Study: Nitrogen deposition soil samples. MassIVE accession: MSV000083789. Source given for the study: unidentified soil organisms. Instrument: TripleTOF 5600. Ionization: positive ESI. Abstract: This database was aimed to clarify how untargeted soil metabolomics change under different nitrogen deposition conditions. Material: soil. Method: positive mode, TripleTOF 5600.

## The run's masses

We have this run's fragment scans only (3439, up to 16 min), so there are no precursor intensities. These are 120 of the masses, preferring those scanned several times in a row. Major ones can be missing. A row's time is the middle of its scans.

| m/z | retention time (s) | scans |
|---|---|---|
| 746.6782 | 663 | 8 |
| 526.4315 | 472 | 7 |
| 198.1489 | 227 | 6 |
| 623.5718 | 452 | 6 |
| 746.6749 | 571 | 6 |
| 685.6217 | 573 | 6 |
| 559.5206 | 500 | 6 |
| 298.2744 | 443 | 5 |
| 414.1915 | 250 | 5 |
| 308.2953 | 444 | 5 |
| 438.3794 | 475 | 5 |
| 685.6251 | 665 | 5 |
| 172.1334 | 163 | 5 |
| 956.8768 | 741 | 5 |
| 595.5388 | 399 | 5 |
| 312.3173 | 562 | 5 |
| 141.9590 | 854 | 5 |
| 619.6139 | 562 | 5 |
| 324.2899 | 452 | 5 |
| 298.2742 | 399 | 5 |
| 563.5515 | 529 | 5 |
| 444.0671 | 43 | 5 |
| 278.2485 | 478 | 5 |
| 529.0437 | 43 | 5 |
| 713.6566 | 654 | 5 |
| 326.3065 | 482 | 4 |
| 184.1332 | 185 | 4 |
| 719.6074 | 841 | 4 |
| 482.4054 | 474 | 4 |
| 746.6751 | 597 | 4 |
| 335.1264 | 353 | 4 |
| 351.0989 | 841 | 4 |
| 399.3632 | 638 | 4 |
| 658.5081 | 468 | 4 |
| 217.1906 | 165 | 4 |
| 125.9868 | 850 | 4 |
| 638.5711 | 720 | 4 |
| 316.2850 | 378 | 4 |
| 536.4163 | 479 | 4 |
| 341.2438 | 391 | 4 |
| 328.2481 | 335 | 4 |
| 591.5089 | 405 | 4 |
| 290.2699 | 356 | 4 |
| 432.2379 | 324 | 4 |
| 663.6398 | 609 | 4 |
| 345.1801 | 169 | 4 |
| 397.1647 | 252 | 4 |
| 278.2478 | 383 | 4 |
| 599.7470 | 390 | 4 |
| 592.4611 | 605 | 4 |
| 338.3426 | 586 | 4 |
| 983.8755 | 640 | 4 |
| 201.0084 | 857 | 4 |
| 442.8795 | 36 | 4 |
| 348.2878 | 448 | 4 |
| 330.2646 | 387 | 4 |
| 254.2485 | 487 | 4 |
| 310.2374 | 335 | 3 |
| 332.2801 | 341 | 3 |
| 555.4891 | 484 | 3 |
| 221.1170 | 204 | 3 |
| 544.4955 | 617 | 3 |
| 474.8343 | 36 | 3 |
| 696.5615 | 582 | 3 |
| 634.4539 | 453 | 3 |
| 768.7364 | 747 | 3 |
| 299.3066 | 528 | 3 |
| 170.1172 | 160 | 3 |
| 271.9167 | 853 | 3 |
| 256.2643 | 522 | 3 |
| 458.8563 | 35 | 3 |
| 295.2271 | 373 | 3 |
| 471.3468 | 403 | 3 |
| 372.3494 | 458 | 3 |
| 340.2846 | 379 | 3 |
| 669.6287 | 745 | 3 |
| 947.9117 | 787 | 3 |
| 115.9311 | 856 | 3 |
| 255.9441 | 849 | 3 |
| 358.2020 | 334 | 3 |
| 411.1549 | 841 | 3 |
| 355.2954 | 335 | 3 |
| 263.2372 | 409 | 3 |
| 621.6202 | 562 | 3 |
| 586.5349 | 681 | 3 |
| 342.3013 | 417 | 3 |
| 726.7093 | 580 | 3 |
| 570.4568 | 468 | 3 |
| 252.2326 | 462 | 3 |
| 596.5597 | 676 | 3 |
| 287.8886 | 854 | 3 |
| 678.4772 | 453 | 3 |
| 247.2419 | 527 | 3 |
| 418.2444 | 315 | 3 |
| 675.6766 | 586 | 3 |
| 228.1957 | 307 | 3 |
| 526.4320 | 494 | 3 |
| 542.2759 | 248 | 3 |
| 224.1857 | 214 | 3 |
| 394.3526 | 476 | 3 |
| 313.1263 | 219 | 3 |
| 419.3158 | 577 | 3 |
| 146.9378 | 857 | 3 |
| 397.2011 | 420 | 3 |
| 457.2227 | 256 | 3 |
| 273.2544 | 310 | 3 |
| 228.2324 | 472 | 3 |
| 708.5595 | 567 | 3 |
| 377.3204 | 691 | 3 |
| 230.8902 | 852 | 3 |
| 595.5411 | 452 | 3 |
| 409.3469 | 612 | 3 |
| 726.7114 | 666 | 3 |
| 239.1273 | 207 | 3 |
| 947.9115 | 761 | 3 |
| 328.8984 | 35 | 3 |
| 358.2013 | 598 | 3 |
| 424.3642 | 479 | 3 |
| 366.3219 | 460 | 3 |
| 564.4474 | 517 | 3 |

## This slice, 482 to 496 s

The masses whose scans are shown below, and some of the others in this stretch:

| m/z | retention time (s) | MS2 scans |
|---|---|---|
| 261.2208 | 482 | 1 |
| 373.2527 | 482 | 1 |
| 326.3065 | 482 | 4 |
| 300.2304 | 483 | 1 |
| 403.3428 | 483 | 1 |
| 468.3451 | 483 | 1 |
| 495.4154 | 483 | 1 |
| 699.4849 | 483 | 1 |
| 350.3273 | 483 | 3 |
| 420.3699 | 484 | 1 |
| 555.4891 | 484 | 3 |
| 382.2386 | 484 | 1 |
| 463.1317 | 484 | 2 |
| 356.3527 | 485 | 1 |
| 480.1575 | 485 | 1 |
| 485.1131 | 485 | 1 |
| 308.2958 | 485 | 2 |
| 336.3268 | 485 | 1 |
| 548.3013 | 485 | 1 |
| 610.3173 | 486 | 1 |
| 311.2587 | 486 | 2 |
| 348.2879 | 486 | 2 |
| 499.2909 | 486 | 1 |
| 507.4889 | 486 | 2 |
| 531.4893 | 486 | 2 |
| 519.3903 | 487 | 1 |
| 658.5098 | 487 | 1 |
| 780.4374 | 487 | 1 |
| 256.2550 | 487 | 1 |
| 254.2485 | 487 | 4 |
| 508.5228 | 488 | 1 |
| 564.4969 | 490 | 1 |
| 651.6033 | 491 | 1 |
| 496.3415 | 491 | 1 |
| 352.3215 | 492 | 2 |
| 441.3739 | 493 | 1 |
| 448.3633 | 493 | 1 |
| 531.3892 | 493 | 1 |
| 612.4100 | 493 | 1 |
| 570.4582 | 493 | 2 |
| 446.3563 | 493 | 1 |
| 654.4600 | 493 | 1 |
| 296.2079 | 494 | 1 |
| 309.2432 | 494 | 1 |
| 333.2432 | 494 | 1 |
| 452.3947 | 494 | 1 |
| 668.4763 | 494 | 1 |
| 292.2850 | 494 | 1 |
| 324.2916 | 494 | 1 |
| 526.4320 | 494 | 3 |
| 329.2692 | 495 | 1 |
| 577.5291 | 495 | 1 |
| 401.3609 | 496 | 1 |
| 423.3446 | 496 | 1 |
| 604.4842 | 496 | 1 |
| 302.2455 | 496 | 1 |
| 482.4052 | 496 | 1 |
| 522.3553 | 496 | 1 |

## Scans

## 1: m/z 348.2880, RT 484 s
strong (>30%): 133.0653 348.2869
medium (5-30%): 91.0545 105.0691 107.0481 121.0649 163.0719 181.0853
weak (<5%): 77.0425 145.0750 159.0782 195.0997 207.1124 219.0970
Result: Ion formula probably C20H39NNaO2+. Another ion of the same compound would help confirm this.
Peak formulas, by exact mass: 91.0545 C7H7+; 121.0649 C8H9O+; 163.0719 C8H12NaO2+ loss of C12H27N; 348.2869 C20H39NNaO2+ precursor

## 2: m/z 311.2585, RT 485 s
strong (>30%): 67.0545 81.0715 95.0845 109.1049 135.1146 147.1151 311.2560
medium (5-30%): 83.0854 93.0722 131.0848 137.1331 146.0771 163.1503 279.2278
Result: Ion C19H35O3+, likely [M+H]+ of C19H34O3; structure open.
Chance of each structure for C19H36O4 [M+H-H2O]+: Avocadene 1-acetate, C=CCCCCCCCCCCCC(O)CC(O)COC(C)=O 0.14; something else 0.86
Peak formulas, by exact mass: 67.0545 C5H7+; 81.0715 C6H9+; 83.0854 C6H11+; 95.0845 C7H11+; 131.0848 C10H11+; 137.1331 C10H17+ loss of C9H18O3; 311.2560 C19H35O3+ precursor

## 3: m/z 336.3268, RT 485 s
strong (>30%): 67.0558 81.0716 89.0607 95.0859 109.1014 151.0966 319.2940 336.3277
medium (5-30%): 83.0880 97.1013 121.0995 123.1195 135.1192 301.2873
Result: The ion is C22H42NO+.
Peak formulas, by exact mass: 67.0558 C5H7+; 81.0716 C6H9+; 95.0859 C7H11+; 97.1013 C7H13+; 109.1014 C8H13+; 301.2873 C22H37+ loss of H2O + NH3; 336.3277 C22H42NO+ precursor

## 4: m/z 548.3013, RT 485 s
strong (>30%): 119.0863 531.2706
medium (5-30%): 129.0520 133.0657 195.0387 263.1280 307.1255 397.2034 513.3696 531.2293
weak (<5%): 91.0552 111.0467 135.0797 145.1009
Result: Ion C33H42NO6+, likely [M+NH4]+ of C33H38O6; structure open.
Peak formulas, by exact mass: 91.0552 C7H7+; 119.0863 C9H11+; 133.0657 C9H9O+; 135.0797 C9H11O+; 263.1280 C15H19O4+; 397.2034 C24H29O5+ loss of C9H13NO; 531.2706 C33H39O6+ loss of NH3

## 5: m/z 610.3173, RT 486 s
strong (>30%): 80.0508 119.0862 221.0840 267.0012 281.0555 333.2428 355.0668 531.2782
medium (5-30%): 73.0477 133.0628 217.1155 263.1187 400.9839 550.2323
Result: Low-mass fragments fit 119.0862 C9H11+, 80.0508 C5H6N+. No confident formula. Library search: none.

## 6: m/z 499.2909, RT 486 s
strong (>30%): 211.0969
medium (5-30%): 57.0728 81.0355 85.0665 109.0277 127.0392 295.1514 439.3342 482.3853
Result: Ion formula probably C26H43O9+.
Chance of each structure for C26H44O10 [M+H-H2O]+: CC(C)CC(=O)OCC1OC(O)C(OC(=O)CC(C)C)C(OC(=O)CC(C)C)C1OC(=O)CC(C)C 0.13; CC(C)CC(=O)OCC1OC(OC(=O)CC(C)C)C(OC(=O)CC(C)C)C(OC(=O)CC(C)C)C1O 0.11; CC(C)(C)C(=O)OCC(O)C1OC(OC(=O)C(C)(C)C)C(OC(=O)C(C)(C)C)C1OC(=O)C(C)(C)C 0.11; something else 0.65
Peak formulas, by exact mass: 85.0665 C5H9O+; 109.0277 C6H5O2+; 127.0392 C6H7O3+; 211.0969 C11H15O4+

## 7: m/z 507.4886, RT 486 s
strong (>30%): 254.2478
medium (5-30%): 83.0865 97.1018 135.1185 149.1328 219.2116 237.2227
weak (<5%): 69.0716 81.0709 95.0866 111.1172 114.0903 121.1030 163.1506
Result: The ion is C32H63N2O2+.
Peak formulas, by exact mass: 81.0709 C6H9+; 83.0865 C6H11+; 97.1018 C7H13+; 135.1185 C10H15+; 149.1328 C11H17+; 219.2116 C16H27+; 237.2227 C16H29O+; 254.2478 C16H32NO+

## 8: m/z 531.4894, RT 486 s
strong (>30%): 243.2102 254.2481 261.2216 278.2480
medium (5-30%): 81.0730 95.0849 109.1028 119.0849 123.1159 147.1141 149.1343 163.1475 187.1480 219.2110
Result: Low-mass fragments fit 149.1343 C11H17+, 109.1028 C8H13+. Candidate ion formulas, none certain: C34H63N2O2+, score 0.43. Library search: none.

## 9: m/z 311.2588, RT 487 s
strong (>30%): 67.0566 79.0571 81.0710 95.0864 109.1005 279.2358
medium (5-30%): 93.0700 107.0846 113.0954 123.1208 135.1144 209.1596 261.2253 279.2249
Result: The ion is C19H35O3+. A better scan would help confirm this.
Chance of each structure: S-Methoprene, COC(C)(C)CCCC(C)CC=CC(C)=CC(=O)OC(C)C as [M+H]+ 0.06; Avocadene 1-acetate, C=CCCCCCCCCCCCC(O)CC(O)COC(C)=O as [M+H-H2O]+ 0.05; something else 0.89
Peak formulas, by exact mass: 81.0710 C6H9+; 93.0700 C7H9+; 95.0864 C7H11+; 107.0846 C8H11+; 109.1005 C8H13+; 113.0954 C7H13O+ loss of C12H22O2

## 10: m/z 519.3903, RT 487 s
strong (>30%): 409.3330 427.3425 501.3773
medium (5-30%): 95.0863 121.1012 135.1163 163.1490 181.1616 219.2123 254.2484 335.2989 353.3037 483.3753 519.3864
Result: Ion C28H55O8+, likely [M+H]+ of C28H54O8; structure open. Class: Glycerolipids.
Chance of each structure for C28H54O8 [M+H]+: O=C(CCCCCCCCCCCCCCCCCCCCC(=O)OCC(O)CO)OCC(O)CO (in silico) 0.10; CC(C)CCCCCCCCCCCCCCCC(CC(=O)OCC(O)CO)C(=O)OCC(O)CO 0.03; something else 0.87
Peak formulas, by exact mass: 95.0863 C7H11+; 121.1012 C9H13+; 135.1163 C10H15+; 163.1490 C12H19+; 219.2123 C16H27+; 353.3037 C22H41O3+ loss of C6H14O5; 409.3330 C25H45O4+; 427.3425 C25H47O5+ loss of C3H8O3; 501.3773 C28H53O7+ loss of H2O; 519.3864 C28H55O8+ precursor

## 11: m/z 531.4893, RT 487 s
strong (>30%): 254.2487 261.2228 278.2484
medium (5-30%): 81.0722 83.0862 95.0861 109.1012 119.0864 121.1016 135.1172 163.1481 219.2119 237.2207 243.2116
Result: Low-mass fragments fit 135.1172 C10H15+, 121.1016 C9H13+, 119.0864 C9H11+, 95.0861 C7H11+, 83.0862 C6H11+. Candidate ion formulas, none certain: C34H63N2O2+, score 0.31. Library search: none.

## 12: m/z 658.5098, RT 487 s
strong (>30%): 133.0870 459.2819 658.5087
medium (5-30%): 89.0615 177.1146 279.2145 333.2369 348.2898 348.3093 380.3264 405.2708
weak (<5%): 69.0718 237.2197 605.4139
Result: Ion formula probably C33H72NO11+. A better scan would help confirm this.
Peak formulas, by exact mass: 89.0615 C4H9O2+; 133.0870 C6H13O3+; 237.2197 C16H29O+; 348.2898 C22H38NO2+; 348.3093 C19H42NO4+; 459.2819 C20H43O11+ loss of C13H29N; 658.5087 C33H72NO11+ precursor

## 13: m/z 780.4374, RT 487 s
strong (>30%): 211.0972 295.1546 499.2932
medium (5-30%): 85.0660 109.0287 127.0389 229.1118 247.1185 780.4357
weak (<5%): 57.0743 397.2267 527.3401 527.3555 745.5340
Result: Ion C37H66NO16+, likely [M+NH4]+ of C37H62O16; structure open. Class: Saccharolipids.
Chance of each structure for C37H62O16 [M+NH4]+: CC(C)CC(=O)OCC1OC(COC(=O)CC(C)C)(OC2OC(CO)C(O)C(O)C2OC(=O)CC(C)C)C(OC(=O)CC(C)C)C1OC(=O)CC(C)C 0.07; CCC(C)C(=O)OC1C(COC(=O)CC(C)C)OC(COC(=O)CC(C)C)(OC2OC(CO)C(O)C(O)C2OC(=O)CC(C)C)C1OC(=O)CC(C)C 0.05; CCC(C)C(=O)OCC1(OC2OC(CO)C(O)C(O)C2OC(=O)CC(C)C)OC(COC(=O)CC(C)C)C(OC(=O)CC(C)C)C1OC(=O)CC(C)C 0.04; something else 0.84
Peak formulas, by exact mass: 85.0660 C5H9O+; 109.0287 C6H5O2+; 127.0389 C6H7O3+; 211.0972 C11H15O4+; 247.1185 C11H19O6+; 295.1546 C16H23O5+; 499.2932 C26H43O9+; 780.4357 C37H66NO16+ precursor

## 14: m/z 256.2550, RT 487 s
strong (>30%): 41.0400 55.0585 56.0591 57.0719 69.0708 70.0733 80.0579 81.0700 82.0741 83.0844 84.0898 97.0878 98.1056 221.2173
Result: Mass differences fit H2O + NH3 to 221.2173. Low-mass fragments fit 41.0400 C3H5+. No confident formula. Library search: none.

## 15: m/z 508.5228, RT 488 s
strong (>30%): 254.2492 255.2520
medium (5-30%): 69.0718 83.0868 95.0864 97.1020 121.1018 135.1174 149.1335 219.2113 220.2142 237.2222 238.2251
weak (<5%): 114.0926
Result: Low-mass fragments fit 149.1335 C11H17+, 135.1174 C10H15+, 121.1018 C9H13+, 97.1020 C7H13+, 95.0864 C7H11+, 83.0868 C6H11+. No confident formula. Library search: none.

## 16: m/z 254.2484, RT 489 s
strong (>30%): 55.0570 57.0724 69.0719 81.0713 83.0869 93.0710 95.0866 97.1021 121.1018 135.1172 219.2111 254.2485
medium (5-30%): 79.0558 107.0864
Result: The ion is C16H32NO+.
Peak formulas, by exact mass: 79.0558 C6H7+; 81.0713 C6H9+ loss of C10H23NO; 83.0869 C6H11+ loss of C10H21NO; 93.0710 C7H9+; 95.0866 C7H11+ loss of C9H21NO; 97.1021 C7H13+ loss of C9H19NO; 107.0864 C8H11+; 121.1018 C9H13+; 135.1172 C10H15+; 219.2111 C16H27+ loss of H2O + NH3; 254.2485 C16H32NO+ precursor

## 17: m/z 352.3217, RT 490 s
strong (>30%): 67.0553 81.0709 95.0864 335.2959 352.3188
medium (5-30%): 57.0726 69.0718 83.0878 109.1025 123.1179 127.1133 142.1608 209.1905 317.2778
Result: Ion C22H42NO2+, likely [M+NH4]+ of C22H38O2; structure open. Class: Fatty Acyls.
Peak formulas, by exact mass: 67.0553 C5H7+; 81.0709 C6H9+; 95.0864 C7H11+; 109.1025 C8H13+; 123.1179 C9H15+; 127.1133 C8H15O+; 209.1905 C14H25O+ loss of C8H17NO; 335.2959 C22H39O2+ loss of NH3; 352.3188 C22H42NO2+ precursor

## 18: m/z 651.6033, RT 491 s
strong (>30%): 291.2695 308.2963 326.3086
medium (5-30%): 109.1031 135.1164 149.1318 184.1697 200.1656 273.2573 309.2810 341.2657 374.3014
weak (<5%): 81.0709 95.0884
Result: Ion formula probably C40H79N2O4+.
Peak formulas, by exact mass: 81.0709 C6H9+; 135.1164 C10H15+; 149.1318 C11H17+; 184.1697 C11H22NO+; 200.1656 C11H22NO2+; 273.2573 C20H33+; 291.2695 C20H35O+; 308.2963 C20H38NO+; 309.2810 C20H37O2+; 326.3086 C20H40NO2+

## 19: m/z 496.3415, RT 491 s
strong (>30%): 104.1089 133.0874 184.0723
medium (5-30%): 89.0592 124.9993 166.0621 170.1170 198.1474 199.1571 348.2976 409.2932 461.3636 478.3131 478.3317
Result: Mass differences fit H2O to 478.3317. Low-mass fragments fit 89.0592 C4H9O2+. Commonly read as 89.0592 (polyethylene glycol unit), though other structures fit. No confident formula. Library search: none.

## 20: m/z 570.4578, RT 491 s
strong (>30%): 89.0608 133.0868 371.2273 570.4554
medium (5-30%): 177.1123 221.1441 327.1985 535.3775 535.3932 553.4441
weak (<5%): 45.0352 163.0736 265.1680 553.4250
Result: Ion C29H64NO9+, likely [M+NH4]+ of C29H60O9; structure open.
Chance of each structure for C29H60O9 [M+NH4]+: CCCCCCCCCCCC(C)OCCOCCOCCOCCOCCOCCOCCOCCO 0.23; CCCCCCCCCCCCCOCCOCCOCCOCCOCCOCCOCCOCCO 0.06; CCCCCCC(CCCCCC)OCCOCCOCCOCCOCCOCCOCCOCCO (in silico) 0.03; something else 0.68
Peak formulas, by exact mass: 89.0608 C4H9O2+; 133.0868 C6H13O3+; 177.1123 C8H17O4+; 371.2273 C16H35O9+ loss of C13H29N; 570.4554 C29H64NO9+ precursor

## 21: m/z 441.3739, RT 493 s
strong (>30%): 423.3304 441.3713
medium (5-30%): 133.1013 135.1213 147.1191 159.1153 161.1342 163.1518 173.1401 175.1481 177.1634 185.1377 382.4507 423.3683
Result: Ion formula probably C30H49O2+.

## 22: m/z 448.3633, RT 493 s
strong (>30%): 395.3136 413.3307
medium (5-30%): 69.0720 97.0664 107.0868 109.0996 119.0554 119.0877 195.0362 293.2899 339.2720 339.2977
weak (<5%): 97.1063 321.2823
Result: Tentatively Sorbitan stearate, CCCCCCCCCCCCCCCCCC(=O)OCC(O)C1OCC(O)C1O or a related isomer (C24H46O6, [M+NH4]+). A better scan would help confirm this.
Peak formulas, by exact mass: 97.0664 C6H9O+; 107.0868 C8H11+; 321.2823 C21H37O2+; 395.3136 C24H43O4+ loss of 2 H2O + NH3; 413.3307 C24H45O5+ loss of H2O + NH3

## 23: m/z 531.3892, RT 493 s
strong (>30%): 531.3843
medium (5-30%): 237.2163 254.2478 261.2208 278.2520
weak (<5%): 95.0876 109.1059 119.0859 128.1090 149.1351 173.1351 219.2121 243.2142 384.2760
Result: The ion is C27H56NaO8+. Another ion of the same compound would help confirm this.

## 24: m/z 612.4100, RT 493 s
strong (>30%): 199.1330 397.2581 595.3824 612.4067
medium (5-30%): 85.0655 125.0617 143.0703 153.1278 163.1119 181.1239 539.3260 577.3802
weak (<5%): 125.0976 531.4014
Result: Ion C33H58NO9+, likely [M+NH4]+ of C33H54O9; structure open.
Chance of each structure for C33H54O9 [M+NH4]+: CCC1CC2CCC(O2)C(C)C(=O)OC(CC)CC2CCC(O2)C(C)C(=O)OC(CC)CC2CCC(O2)C(C)C(=O)O1 (in silico) 0.15; something else 0.85
Peak formulas, by exact mass: 85.0655 C5H9O+; 125.0976 C8H13O+; 143.0703 C7H11O3+; 153.1278 C10H17O+; 163.1119 C11H15O+; 181.1239 C11H17O2+; 199.1330 C11H19O3+; 397.2581 C22H37O6+; 539.3260 C29H47O9+ loss of C4H11N; 577.3802 C33H53O8+ loss of H2O + NH3; 595.3824 C33H55O9+ loss of NH3; 612.4067 C33H58NO9+ precursor

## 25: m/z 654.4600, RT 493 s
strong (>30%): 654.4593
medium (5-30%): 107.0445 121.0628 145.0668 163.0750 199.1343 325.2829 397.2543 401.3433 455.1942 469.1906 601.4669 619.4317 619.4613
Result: No confident formula. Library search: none.

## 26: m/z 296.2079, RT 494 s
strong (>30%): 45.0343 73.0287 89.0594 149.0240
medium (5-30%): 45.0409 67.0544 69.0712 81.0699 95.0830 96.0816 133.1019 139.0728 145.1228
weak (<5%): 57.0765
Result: Ion formula probably C13H30NO6+. A better scan would help confirm this.
Peak formulas, by exact mass: 45.0343 C2H5O+; 67.0544 C5H7+; 69.0712 C5H9+; 73.0287 C3H5O2+; 81.0699 C6H9+; 89.0594 C4H9O2+; 133.1019 C10H13+; 145.1228 C8H17O2+ loss of C5H13NO4

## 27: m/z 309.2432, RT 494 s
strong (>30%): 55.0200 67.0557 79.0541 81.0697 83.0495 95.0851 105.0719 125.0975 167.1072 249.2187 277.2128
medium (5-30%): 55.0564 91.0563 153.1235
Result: A weak lead: FA 18:3;O methyl ester, C19H32O3, [M+H]+.
Peak formulas, by exact mass: 67.0557 C5H7+; 79.0541 C6H7+; 81.0697 C6H9+; 83.0495 C5H7O+; 95.0851 C7H11+; 125.0975 C8H13O+ loss of C11H20O2; 167.1072 C10H15O2+ loss of C9H18O

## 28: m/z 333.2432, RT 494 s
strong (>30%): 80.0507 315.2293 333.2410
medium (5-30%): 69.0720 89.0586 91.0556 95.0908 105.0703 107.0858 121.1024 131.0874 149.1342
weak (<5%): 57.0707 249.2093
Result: Ion formula probably C19H34NaO3+. Another ion of the same compound would help confirm this.

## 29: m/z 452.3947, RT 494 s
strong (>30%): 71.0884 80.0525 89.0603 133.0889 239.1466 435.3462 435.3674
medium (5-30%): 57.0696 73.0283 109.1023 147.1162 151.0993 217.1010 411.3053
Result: Ion formula probably C24H54NO6+.
Peak formulas, by exact mass: 57.0696 C4H9+; 73.0283 C3H5O2+; 109.1023 C8H13+; 147.1162 C11H15+; 435.3674 C24H51O6+ loss of NH3

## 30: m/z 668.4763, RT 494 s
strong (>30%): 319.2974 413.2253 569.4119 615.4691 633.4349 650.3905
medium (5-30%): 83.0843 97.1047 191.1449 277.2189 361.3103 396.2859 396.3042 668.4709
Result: Mass differences fit H2O + NH3 to 633.4349. Low-mass fragments fit 83.0843 C6H11+. No confident formula. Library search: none.

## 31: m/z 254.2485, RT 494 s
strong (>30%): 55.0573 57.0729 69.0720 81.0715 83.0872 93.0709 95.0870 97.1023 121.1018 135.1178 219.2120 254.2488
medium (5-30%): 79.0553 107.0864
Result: The ion is C16H32NO+.
Peak formulas, by exact mass: 79.0553 C6H7+; 81.0715 C6H9+ loss of C10H23NO; 83.0872 C6H11+ loss of C10H21NO; 93.0709 C7H9+; 95.0870 C7H11+ loss of C9H21NO; 97.1023 C7H13+ loss of C9H19NO; 107.0864 C8H11+; 121.1018 C9H13+; 135.1178 C10H15+; 219.2120 C16H27+ loss of H2O + NH3; 254.2488 C16H32NO+ precursor

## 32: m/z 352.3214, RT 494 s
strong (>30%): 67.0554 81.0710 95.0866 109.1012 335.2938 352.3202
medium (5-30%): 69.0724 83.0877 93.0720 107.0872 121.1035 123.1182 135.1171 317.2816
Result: Ion C22H42NO2+, likely [M+NH4]+ of C22H38O2; structure open. Class: Fatty Acyls.
Peak formulas, by exact mass: 67.0554 C5H7+; 81.0710 C6H9+; 95.0866 C7H11+; 107.0872 C8H11+; 109.1012 C8H13+; 123.1182 C9H15+; 135.1171 C10H15+; 317.2816 C22H37O+ loss of H2O + NH3; 335.2938 C22H39O2+ loss of NH3; 352.3202 C22H42NO2+ precursor

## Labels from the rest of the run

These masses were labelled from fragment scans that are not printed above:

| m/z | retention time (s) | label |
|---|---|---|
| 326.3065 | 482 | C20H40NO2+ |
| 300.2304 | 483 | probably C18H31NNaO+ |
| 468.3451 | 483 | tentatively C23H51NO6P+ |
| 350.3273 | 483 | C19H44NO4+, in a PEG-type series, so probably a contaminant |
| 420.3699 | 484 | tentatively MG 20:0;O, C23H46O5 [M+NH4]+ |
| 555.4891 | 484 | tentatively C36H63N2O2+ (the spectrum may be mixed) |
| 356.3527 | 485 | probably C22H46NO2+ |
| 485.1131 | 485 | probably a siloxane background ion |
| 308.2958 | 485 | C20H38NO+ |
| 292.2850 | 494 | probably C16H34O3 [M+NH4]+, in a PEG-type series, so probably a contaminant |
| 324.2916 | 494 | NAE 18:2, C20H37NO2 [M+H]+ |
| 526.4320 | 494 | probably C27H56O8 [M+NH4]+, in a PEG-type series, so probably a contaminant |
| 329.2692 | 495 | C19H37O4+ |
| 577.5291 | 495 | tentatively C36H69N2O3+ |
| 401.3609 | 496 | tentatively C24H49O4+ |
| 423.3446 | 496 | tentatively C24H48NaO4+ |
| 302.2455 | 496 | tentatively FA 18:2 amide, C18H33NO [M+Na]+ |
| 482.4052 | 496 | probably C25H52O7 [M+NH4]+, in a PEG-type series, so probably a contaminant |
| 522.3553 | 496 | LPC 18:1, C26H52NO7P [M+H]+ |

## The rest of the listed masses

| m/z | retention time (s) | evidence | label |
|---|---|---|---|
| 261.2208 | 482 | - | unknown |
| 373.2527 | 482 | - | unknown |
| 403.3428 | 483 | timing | probably [M+H]+ of the molecule that gives 420.3699 (tentatively MG 20:0;O) |
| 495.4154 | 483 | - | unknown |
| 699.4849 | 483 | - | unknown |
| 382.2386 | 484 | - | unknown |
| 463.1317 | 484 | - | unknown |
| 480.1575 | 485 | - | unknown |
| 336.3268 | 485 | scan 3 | C22H42NO+ |
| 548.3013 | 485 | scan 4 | probably C33H38O6 [M+NH4]+ |
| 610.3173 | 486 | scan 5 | unknown |
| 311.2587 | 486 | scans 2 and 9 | probably C19H34O3 [M+H]+ |
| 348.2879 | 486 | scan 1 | tentatively C20H39NNaO2+ |
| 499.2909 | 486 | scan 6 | tentatively C26H43O9+ |
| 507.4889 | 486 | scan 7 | C32H63N2O2+ |
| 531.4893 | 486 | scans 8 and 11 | unknown |
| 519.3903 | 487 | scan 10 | probably C28H54O8 [M+H]+ |
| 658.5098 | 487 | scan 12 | tentatively C33H72NO11+, in a PEG-type series, so probably a contaminant |
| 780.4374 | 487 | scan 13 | probably C37H62O16 [M+NH4]+ |
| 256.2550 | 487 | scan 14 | unknown |
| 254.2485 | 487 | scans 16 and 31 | C16H32NO+ |
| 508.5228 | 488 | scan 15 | unknown |
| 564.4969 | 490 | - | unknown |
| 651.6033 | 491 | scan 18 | tentatively C40H79N2O4+ |
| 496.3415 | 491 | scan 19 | unknown |
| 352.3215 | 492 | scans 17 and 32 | probably C22H38O2 [M+NH4]+ |
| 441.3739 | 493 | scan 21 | tentatively C30H49O2+ |
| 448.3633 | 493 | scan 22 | tentatively Sorbitan stearate or an isomer, C24H46O6 [M+NH4]+, usually a lab contaminant |
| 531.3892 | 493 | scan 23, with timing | probably [M+Na]+ of the molecule that gives 526.4320 (C27H56O8), in a PEG-type series, so probably a contaminant |
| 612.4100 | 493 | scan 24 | probably C33H54O9 [M+NH4]+ |
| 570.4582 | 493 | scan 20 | probably C29H60O9 [M+NH4]+, in a PEG-type series, so probably a contaminant |
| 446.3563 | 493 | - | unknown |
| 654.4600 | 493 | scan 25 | unknown |
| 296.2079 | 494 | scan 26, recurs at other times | tentatively C13H30NO6+ (perhaps background, or a peak's tail) |
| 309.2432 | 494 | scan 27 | tentatively FA 18:3;O methyl ester, C19H32O3 [M+H]+ |
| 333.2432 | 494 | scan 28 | tentatively C19H34NaO3+ |
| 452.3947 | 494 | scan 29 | tentatively C24H54NO6+ |
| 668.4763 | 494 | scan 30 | unknown |
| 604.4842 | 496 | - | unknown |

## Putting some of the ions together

- At 484 s, 2 masses probably come from one molecule, tentatively MG 20:0;O (C23H46O5): 420.3699 [M+NH4]+ and 403.3428 [M+H]+.
- At 494 s, 2 masses probably come from one molecule, C27H56O8, in a PEG-type series, so probably a contaminant: 526.4320 [M+NH4]+ and 531.3892 [M+Na]+.